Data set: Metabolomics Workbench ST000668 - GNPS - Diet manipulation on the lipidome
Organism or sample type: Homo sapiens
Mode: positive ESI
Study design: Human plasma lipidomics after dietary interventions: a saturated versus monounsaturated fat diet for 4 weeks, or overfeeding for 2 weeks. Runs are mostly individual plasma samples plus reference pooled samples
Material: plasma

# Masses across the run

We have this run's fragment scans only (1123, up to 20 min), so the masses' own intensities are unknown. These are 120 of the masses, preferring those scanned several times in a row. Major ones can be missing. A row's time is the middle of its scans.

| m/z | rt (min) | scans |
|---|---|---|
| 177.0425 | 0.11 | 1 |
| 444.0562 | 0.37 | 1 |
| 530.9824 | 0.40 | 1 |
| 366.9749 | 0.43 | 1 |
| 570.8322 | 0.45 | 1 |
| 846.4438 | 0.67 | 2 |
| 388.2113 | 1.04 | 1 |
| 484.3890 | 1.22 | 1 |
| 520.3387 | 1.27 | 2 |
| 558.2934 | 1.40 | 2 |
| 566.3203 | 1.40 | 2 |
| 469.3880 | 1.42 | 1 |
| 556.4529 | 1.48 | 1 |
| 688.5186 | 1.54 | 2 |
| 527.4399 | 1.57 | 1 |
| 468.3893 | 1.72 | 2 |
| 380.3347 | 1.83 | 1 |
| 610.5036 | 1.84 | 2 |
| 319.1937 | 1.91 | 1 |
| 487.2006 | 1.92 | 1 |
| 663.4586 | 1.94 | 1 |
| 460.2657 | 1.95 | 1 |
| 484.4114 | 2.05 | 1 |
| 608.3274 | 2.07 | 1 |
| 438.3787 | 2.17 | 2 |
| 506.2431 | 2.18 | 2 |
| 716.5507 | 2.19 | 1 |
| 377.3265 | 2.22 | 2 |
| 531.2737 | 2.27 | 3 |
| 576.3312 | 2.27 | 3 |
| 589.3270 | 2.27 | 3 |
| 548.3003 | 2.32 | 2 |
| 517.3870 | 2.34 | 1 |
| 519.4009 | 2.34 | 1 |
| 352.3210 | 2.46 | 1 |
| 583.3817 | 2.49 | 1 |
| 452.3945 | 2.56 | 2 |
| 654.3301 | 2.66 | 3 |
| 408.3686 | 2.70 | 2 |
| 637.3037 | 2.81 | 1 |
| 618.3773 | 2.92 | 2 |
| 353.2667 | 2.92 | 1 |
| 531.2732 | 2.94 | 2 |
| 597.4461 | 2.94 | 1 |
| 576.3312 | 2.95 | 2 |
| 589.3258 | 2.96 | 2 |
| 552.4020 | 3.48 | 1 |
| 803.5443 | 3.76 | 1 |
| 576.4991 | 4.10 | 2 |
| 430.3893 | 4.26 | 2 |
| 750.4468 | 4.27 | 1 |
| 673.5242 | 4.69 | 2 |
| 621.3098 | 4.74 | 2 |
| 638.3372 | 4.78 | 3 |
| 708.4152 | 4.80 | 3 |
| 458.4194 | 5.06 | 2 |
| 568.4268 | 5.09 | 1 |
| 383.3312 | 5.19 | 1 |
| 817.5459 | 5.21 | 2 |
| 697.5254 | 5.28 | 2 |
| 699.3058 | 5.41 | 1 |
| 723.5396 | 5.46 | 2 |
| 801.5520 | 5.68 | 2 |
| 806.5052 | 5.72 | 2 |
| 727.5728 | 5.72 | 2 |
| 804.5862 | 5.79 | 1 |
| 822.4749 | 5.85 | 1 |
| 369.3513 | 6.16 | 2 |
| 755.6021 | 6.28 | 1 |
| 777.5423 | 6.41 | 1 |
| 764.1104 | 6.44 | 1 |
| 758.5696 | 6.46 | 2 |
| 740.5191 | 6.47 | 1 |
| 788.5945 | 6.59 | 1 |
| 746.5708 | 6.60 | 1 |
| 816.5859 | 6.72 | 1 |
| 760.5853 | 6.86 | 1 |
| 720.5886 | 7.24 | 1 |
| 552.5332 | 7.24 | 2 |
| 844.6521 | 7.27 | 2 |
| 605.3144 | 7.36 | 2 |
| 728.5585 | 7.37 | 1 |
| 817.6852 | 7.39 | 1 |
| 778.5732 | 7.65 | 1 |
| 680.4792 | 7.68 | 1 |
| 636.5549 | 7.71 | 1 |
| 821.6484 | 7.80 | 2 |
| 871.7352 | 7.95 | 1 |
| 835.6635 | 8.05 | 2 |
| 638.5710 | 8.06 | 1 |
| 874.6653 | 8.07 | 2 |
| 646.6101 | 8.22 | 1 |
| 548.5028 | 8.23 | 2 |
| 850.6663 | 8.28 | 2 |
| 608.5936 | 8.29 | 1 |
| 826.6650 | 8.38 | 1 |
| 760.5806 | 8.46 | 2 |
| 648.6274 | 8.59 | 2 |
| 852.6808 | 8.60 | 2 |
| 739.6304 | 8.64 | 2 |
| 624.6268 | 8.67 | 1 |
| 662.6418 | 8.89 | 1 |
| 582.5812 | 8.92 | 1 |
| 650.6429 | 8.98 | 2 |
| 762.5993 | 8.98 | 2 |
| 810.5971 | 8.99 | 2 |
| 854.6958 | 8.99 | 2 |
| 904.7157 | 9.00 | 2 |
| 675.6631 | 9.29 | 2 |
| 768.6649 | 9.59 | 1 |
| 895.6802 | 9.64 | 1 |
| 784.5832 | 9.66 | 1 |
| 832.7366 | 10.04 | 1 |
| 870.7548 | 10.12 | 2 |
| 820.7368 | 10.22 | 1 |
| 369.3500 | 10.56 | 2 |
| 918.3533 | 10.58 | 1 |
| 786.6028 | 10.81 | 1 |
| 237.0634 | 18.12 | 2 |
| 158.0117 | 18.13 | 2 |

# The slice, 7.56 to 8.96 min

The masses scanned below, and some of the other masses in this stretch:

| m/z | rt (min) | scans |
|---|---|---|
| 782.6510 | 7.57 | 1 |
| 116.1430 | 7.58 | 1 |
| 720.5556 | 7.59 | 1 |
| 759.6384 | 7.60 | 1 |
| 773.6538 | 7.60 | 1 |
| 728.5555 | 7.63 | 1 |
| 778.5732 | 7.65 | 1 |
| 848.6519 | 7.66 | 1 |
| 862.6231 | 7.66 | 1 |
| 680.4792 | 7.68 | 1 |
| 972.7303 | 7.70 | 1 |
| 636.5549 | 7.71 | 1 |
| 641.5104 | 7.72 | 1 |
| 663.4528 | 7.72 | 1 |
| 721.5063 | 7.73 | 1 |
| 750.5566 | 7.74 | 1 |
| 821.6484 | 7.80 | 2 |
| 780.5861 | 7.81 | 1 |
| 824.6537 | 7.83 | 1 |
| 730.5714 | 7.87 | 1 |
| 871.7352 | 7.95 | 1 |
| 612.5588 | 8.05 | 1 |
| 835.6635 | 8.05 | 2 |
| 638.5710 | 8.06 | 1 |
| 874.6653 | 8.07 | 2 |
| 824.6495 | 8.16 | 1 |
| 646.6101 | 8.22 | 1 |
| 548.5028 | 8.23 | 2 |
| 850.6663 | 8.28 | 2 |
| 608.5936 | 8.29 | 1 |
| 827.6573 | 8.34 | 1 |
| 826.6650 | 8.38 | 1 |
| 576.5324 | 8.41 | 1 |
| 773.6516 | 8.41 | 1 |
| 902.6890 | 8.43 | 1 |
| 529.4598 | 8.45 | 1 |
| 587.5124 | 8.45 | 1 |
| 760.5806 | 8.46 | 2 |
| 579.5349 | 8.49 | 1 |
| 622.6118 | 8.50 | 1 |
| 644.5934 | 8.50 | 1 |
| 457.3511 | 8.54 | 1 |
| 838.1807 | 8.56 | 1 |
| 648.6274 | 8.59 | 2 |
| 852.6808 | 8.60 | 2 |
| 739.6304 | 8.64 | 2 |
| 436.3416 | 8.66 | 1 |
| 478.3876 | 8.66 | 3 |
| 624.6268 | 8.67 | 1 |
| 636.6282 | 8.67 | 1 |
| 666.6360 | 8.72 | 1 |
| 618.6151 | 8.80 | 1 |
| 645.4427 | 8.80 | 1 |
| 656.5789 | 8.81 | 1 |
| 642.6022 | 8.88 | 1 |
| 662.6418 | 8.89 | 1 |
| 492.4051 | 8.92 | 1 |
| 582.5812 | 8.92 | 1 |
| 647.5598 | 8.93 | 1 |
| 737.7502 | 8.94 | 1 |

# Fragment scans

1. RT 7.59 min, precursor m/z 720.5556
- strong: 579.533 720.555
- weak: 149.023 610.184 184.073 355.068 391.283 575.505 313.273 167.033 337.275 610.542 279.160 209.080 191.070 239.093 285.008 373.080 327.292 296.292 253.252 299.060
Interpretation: The ion is C39H79NO8P+.
Annotated peaks:
m/z 720.555 C39H79NO8P+ precursor
m/z 579.533 C37H71O4+ (C2H8NO4P lost)
m/z 575.505 C37H67O4+
m/z 391.283 C24H39O4+
m/z 313.273 C19H37O3+
m/z 184.073 C5H15NO4P+
m/z 149.023 C8H5O3+

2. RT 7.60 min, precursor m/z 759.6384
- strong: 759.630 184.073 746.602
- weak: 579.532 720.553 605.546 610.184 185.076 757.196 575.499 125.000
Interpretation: Level 3: SM 38:1;O2 | C43H87N2O6P | [M+H]+.
Annotated peaks:
m/z 759.630 C43H88N2O6P+ precursor
m/z 184.073 C5H15NO4P+

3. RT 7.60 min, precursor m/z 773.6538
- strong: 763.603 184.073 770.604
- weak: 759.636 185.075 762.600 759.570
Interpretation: Lipid: SM 39:1;O2 (C44H89N2O6P, [M+H]+).
Annotated peaks:
m/z 184.073 C5H15NO4P+

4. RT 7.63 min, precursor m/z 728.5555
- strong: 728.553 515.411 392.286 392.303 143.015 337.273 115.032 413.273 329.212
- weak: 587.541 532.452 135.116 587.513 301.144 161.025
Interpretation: Likely the lipid PE O-36:3 (C41H78NO7P, [M+H]+).
Annotated peaks:
m/z 728.553 C41H79NO7P+ precursor
m/z 587.541 C39H71O3+ (C2H8NO4P lost)
m/z 587.513 C35H72O4P+ (C6H7NO3 lost)
m/z 532.452 C30H63NO4P+ (C11H16O3 lost)
m/z 337.273 C21H37O3+
m/z 329.212 C21H29O3+
m/z 301.144 C18H21O4+
m/z 135.116 C10H15+

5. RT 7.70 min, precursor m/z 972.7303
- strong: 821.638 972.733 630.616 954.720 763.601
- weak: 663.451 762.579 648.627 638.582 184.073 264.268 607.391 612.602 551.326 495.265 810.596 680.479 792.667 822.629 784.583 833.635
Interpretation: C54H102NO13+; most likely C54H101NO13 as [M+H]+. No structure assigned. Likely class: Sphingolipids.
Annotated peaks:
m/z 972.733 C54H102NO13+ precursor
m/z 954.720 C54H100NO12+ (H2O lost)
m/z 821.638 C45H89O12+ (C9H13NO lost)
m/z 763.601 C45H81NO8+•
m/z 648.627 C42H82NO3+
m/z 630.616 C42H80NO2+
m/z 264.268 C18H34N+

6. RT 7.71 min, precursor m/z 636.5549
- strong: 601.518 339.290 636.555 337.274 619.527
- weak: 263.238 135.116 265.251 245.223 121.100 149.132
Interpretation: DG 18:1_18:2, C39H70O5, [M+NH4]+; diacylglycerol by its class-specific fragments.
Annotated peaks:
m/z 636.555 C39H74NO5+ precursor
m/z 619.527 C39H71O5+ (NH3 lost)
m/z 601.518 C39H69O4+ (H2O + NH3 lost)
m/z 339.290 C21H39O3+
m/z 337.274 C21H37O3+

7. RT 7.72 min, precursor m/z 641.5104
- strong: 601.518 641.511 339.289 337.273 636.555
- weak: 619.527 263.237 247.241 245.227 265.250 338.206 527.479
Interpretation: Appears at about the same time as scan 6, and the two masses fit one molecule, C39H70O5, as [M+NH4]+ there and [M+Na]+ here. The ion is then C39H70NaO5+.

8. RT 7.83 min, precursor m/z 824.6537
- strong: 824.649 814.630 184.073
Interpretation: Tentative composition C48H91NO7P+.

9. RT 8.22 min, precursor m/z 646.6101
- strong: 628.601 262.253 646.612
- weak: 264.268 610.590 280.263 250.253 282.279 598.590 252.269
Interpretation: C42H80NO3+; most likely C42H79NO3 as [M+H]+. No structure assigned. Likely class: Sphingolipids.
Annotated peaks:
m/z 646.612 C42H80NO3+ precursor
m/z 628.601 C42H78NO2+ (H2O lost)
m/z 610.590 C42H76NO+ (2 H2O lost)
m/z 280.263 C18H34NO+
m/z 264.268 C18H34N+
m/z 262.253 C18H32N+

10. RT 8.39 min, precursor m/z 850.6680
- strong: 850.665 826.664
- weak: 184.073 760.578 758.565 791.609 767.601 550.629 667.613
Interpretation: Tentative composition C50H93NO7P+.

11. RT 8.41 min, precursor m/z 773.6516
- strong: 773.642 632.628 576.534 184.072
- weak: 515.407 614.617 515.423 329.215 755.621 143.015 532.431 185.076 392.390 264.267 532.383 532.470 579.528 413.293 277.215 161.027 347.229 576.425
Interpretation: Level 4: C44H90N2O6P+.
Annotated peaks:
m/z 576.534 C37H70NO3+
m/z 515.423 C30H60O4P+
m/z 392.390 C26H50NO+
m/z 277.215 C18H29O2+
m/z 264.267 C18H34N+

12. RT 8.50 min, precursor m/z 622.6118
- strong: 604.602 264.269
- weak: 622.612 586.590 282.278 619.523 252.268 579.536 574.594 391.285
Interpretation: The fragments point to ceramide: Cer 18:1;O2/22:0, C40H79NO3, [M+H]+.
Annotated peaks:
m/z 622.612 C40H80NO3+ precursor
m/z 604.602 C40H78NO2+ (H2O lost)
m/z 586.590 C40H76NO+ (2 H2O lost)
m/z 282.278 C18H36NO+
m/z 264.269 C18H34N+

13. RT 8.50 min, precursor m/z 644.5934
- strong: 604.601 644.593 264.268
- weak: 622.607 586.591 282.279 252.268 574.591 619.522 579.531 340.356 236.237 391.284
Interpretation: Elutes with scan 12, and together they fit one molecule, C40H79NO3, as [M+H]+ there and [M+Na]+ here. So this ion is probably C40H79NNaO3+.
Annotated peaks:
m/z 644.593 C40H79NNaO3+ precursor
m/z 282.279 C18H36NO+
m/z 252.268 C17H34N+

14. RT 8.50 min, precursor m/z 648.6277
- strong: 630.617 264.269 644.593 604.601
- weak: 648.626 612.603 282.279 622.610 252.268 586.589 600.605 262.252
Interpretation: Cer 18:1;O2/24:1, C42H81NO3, [M+H]+; ceramide by its class-specific fragments.
Annotated peaks:
m/z 648.626 C42H82NO3+ precursor
m/z 630.617 C42H80NO2+ (H2O lost)
m/z 622.610 C40H80NO3+ (C2H2 lost)
m/z 612.603 C42H78NO+ (2 H2O lost)
m/z 604.601 C40H78NO2+ (C2H4O lost)
m/z 282.279 C18H36NO+
m/z 264.269 C18H34N+

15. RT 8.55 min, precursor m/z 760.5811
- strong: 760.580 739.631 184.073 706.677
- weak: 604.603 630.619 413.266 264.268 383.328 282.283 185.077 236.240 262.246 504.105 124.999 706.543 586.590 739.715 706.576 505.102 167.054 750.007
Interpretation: PC 34:1, C42H82NO8P, [M+H]+; phosphatidylcholine by its class-specific fragments.
Annotated peaks:
m/z 760.580 C42H83NO8P+ precursor
m/z 604.603 C40H78NO2+ (C2H5O6P lost)
m/z 383.328 C27H43O+
m/z 264.268 C18H34N+
m/z 184.073 C5H15NO4P+
m/z 124.999 C2H6O4P+

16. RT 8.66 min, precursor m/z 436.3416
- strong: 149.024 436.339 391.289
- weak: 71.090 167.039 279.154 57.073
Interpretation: C26H46NO4+; most likely C26H42O4 as [M+NH4]+. No structure assigned. A better scan would help confirm this.
Structure candidates for C26H42O4 [M+NH4]+, most likely first:
Dinonyl phthalate, CCCCCCCCCOC(=O)c1ccccc1C(=O)OCCCCCCCCC, p=0.10
Octyl decyl phthalate, CCCCCCCCCCOC(=O)c1ccccc1C(=O)OCCCCCCCC, p=0.05
1-O-heptyl 2-O-undecyl benzene-1,2-dicarboxylate, CCCCCCCCCCCOC(=O)c1ccccc1C(=O)OCCCCCCC, p=0.03
bis(2-ethylheptyl) benzene-1,2-dicarboxylate, CCCCCC(CC)COC(=O)c1ccccc1C(=O)OCC(CC)CCCCC, p=0.03
not listed, p=0.79
Annotated peaks:
m/z 436.339 C26H46NO4+ precursor
m/z 149.024 C8H5O3+

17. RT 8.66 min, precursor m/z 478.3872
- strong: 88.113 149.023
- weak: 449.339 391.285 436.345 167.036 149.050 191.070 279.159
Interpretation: Tentative composition C29H52NO4+.
Annotated peaks:
m/z 436.345 C26H46NO4+ (C3H6 lost)
m/z 391.285 C24H39O4+ (C5H13N lost)
m/z 149.023 C8H5O3+
m/z 88.113 C5H14N+

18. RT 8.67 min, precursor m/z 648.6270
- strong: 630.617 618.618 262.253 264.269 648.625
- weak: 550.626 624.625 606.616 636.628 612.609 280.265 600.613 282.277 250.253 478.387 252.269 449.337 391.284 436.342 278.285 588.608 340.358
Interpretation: Level 3: Cer 42:2;O2 | C42H81NO3 | [M+H]+.
Annotated peaks:
m/z 648.625 C42H82NO3+ precursor
m/z 630.617 C42H80NO2+ (H2O lost)
m/z 618.618 C41H80NO2+ (CH2O lost)
m/z 612.609 C42H78NO+ (2 H2O lost)
m/z 606.616 C40H80NO2+ (C2H2O lost)
m/z 550.626 C38H80N+ (C4H2O3 lost)
m/z 282.277 C18H36NO+
m/z 280.265 C18H34NO+
m/z 264.269 C18H34N+
m/z 262.253 C18H32N+
m/z 250.253 C17H32N+

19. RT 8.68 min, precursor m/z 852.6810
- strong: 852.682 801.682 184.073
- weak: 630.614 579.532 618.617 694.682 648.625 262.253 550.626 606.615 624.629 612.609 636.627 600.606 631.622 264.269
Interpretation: Level 3: PC O-42:4 | C50H94NO7P | [M+H]+.
Annotated peaks:
m/z 852.682 C50H95NO7P+ precursor
m/z 618.617 C41H80NO2+
m/z 579.532 C37H71O4+
m/z 184.073 C5H15NO4P+

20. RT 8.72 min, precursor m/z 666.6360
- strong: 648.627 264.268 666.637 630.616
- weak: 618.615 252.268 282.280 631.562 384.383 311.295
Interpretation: The ion is C42H84NO4+.
Annotated peaks:
m/z 666.637 C42H84NO4+ precursor
m/z 648.627 C42H82NO3+ (H2O lost)
m/z 630.616 C42H80NO2+ (2 H2O lost)
m/z 618.615 C41H80NO2+ (CH4O2 lost)
m/z 282.280 C18H36NO+
m/z 264.268 C18H34N+
m/z 252.268 C17H34N+

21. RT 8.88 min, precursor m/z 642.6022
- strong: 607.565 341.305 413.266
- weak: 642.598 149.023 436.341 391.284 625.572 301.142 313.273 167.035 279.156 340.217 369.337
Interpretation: The fragments point to diacylglycerol: DG 18:0_18:0, C39H76O5, [M+NH4]+.
Annotated peaks:
m/z 642.598 C39H80NO5+ precursor
m/z 607.565 C39H75O4+ (H2O + NH3 lost)
m/z 341.305 C21H41O3+

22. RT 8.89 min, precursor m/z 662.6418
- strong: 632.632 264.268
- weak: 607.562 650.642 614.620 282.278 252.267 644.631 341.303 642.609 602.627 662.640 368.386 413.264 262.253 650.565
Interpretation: Level 3: Cer 18:1;O2/25:1 | C43H83NO3 | [M+H]+.
Annotated peaks:
m/z 662.640 C43H84NO3+ precursor
m/z 644.631 C43H82NO2+ (H2O lost)
m/z 632.632 C42H82NO2+ (CH2O lost)
m/z 614.620 C42H80NO+ (CH4O2 lost)
m/z 341.303 C21H41O3+
m/z 282.278 C18H36NO+
m/z 264.268 C18H34N+
m/z 252.267 C17H34N+

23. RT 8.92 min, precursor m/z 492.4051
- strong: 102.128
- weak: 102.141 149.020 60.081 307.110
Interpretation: Tentative composition C30H54NO4+. A better scan would help confirm this.

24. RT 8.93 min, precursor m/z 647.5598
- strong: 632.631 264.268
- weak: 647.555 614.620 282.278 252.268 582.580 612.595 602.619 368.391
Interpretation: Comes out with scan 21, and the two masses fit one molecule, C39H76O5, as [M+NH4]+ there and [M+Na]+ here. That would make the ion C39H76NaO5+.

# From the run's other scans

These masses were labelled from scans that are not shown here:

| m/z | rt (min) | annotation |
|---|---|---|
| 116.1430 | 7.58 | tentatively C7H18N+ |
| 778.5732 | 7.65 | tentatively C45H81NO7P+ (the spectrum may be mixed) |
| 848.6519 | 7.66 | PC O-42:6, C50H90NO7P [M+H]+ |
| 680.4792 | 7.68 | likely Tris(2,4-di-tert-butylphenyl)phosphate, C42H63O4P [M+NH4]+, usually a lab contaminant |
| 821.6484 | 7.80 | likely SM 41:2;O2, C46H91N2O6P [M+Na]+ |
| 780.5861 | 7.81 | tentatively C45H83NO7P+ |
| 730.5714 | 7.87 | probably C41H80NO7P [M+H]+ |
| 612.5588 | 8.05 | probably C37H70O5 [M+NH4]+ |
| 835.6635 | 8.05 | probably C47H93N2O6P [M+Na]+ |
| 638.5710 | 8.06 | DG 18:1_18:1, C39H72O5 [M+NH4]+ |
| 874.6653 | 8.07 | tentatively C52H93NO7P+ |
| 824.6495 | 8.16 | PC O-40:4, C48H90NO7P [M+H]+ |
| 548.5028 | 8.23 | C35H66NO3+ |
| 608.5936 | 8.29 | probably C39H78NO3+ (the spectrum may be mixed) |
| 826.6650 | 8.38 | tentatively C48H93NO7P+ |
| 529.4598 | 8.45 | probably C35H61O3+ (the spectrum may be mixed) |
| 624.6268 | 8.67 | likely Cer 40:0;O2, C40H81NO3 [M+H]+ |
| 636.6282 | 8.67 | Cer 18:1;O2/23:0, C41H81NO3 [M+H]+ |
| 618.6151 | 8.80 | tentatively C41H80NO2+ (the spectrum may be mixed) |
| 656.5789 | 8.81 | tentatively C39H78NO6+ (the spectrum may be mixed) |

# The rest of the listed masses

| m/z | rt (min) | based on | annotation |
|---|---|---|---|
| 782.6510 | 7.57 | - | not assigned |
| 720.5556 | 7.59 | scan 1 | C39H79NO8P+ |
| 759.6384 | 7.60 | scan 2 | SM 38:1;O2, C43H87N2O6P [M+H]+ |
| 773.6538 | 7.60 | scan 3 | SM 39:1;O2, C44H89N2O6P [M+H]+ |
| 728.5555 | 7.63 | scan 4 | likely PE O-36:3, C41H78NO7P [M+H]+ |
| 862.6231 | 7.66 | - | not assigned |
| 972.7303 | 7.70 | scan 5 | probably C54H101NO13 [M+H]+ |
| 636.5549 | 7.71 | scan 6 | DG 18:1_18:2, C39H70O5 [M+NH4]+ |
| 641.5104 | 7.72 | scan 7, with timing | probably [M+Na]+ of the molecule that gives 636.5549 (DG 18:1_18:2) |
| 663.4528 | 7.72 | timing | probably [M+H]+ of the molecule that gives 680.4792 (likely Tris(2,4-di-tert-butylphenyl)phosphate), usually a lab contaminant |
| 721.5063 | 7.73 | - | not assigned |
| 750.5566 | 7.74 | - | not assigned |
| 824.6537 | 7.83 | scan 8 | tentatively C48H91NO7P+ |
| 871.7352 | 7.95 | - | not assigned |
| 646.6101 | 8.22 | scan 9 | probably C42H79NO3 [M+H]+ |
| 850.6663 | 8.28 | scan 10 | tentatively C50H93NO7P+ |
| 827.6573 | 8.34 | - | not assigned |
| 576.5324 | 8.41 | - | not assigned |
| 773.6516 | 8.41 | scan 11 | C44H90N2O6P+ |
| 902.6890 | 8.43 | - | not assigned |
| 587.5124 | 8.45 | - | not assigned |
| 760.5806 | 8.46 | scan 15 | PC 34:1, C42H82NO8P [M+H]+ |
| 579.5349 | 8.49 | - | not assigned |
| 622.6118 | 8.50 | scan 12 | Cer 18:1;O2/22:0, C40H79NO3 [M+H]+ |
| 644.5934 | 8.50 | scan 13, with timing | probably [M+Na]+ of the molecule that gives 622.6118 (Cer 18:1;O2/22:0) |
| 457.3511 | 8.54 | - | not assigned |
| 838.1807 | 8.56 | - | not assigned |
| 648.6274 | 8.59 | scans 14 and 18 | Cer 18:1;O2/24:1, C42H81NO3 [M+H]+ |
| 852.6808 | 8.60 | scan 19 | PC O-42:4, C50H94NO7P [M+H]+ |
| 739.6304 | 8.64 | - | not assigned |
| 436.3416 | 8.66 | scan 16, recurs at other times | probably C26H42O4 [M+NH4]+ (perhaps background, or a peak's tail) |
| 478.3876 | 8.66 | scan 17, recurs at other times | tentatively C29H52NO4+ (perhaps background, or a peak's tail) |
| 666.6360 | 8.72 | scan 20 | C42H84NO4+ |
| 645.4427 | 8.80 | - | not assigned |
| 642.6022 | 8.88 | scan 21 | DG 18:0_18:0, C39H76O5 [M+NH4]+ |
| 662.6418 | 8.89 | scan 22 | Cer 18:1;O2/25:1, C43H83NO3 [M+H]+ |
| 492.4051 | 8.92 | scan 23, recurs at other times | tentatively C30H54NO4+ (perhaps background, or a peak's tail) |
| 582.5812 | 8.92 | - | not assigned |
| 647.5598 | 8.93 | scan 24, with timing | probably [M+Na]+ of the molecule that gives 642.6022 (DG 18:0_18:0) |
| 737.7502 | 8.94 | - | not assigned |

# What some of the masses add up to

- At 7.68 min, 2 masses probably come from one molecule, likely Tris(2,4-di-tert-butylphenyl)phosphate (C42H63O4P), usually a lab contaminant: 680.4792 [M+NH4]+ and 663.4528 [M+H]+.
- At 7.71 min, 2 masses probably come from one molecule, DG 18:1_18:2 (C39H70O5): 636.5549 [M+NH4]+ and 641.5104 [M+Na]+.
- At 8.50 min, 2 masses probably come from one molecule, Cer 18:1;O2/22:0 (C40H79NO3): 622.6118 [M+H]+ and 644.5934 [M+Na]+.
- At 8.88 min, 2 masses probably come from one molecule, DG 18:0_18:0 (C39H76O5): 642.6022 [M+NH4]+ and 647.5598 [M+Na]+.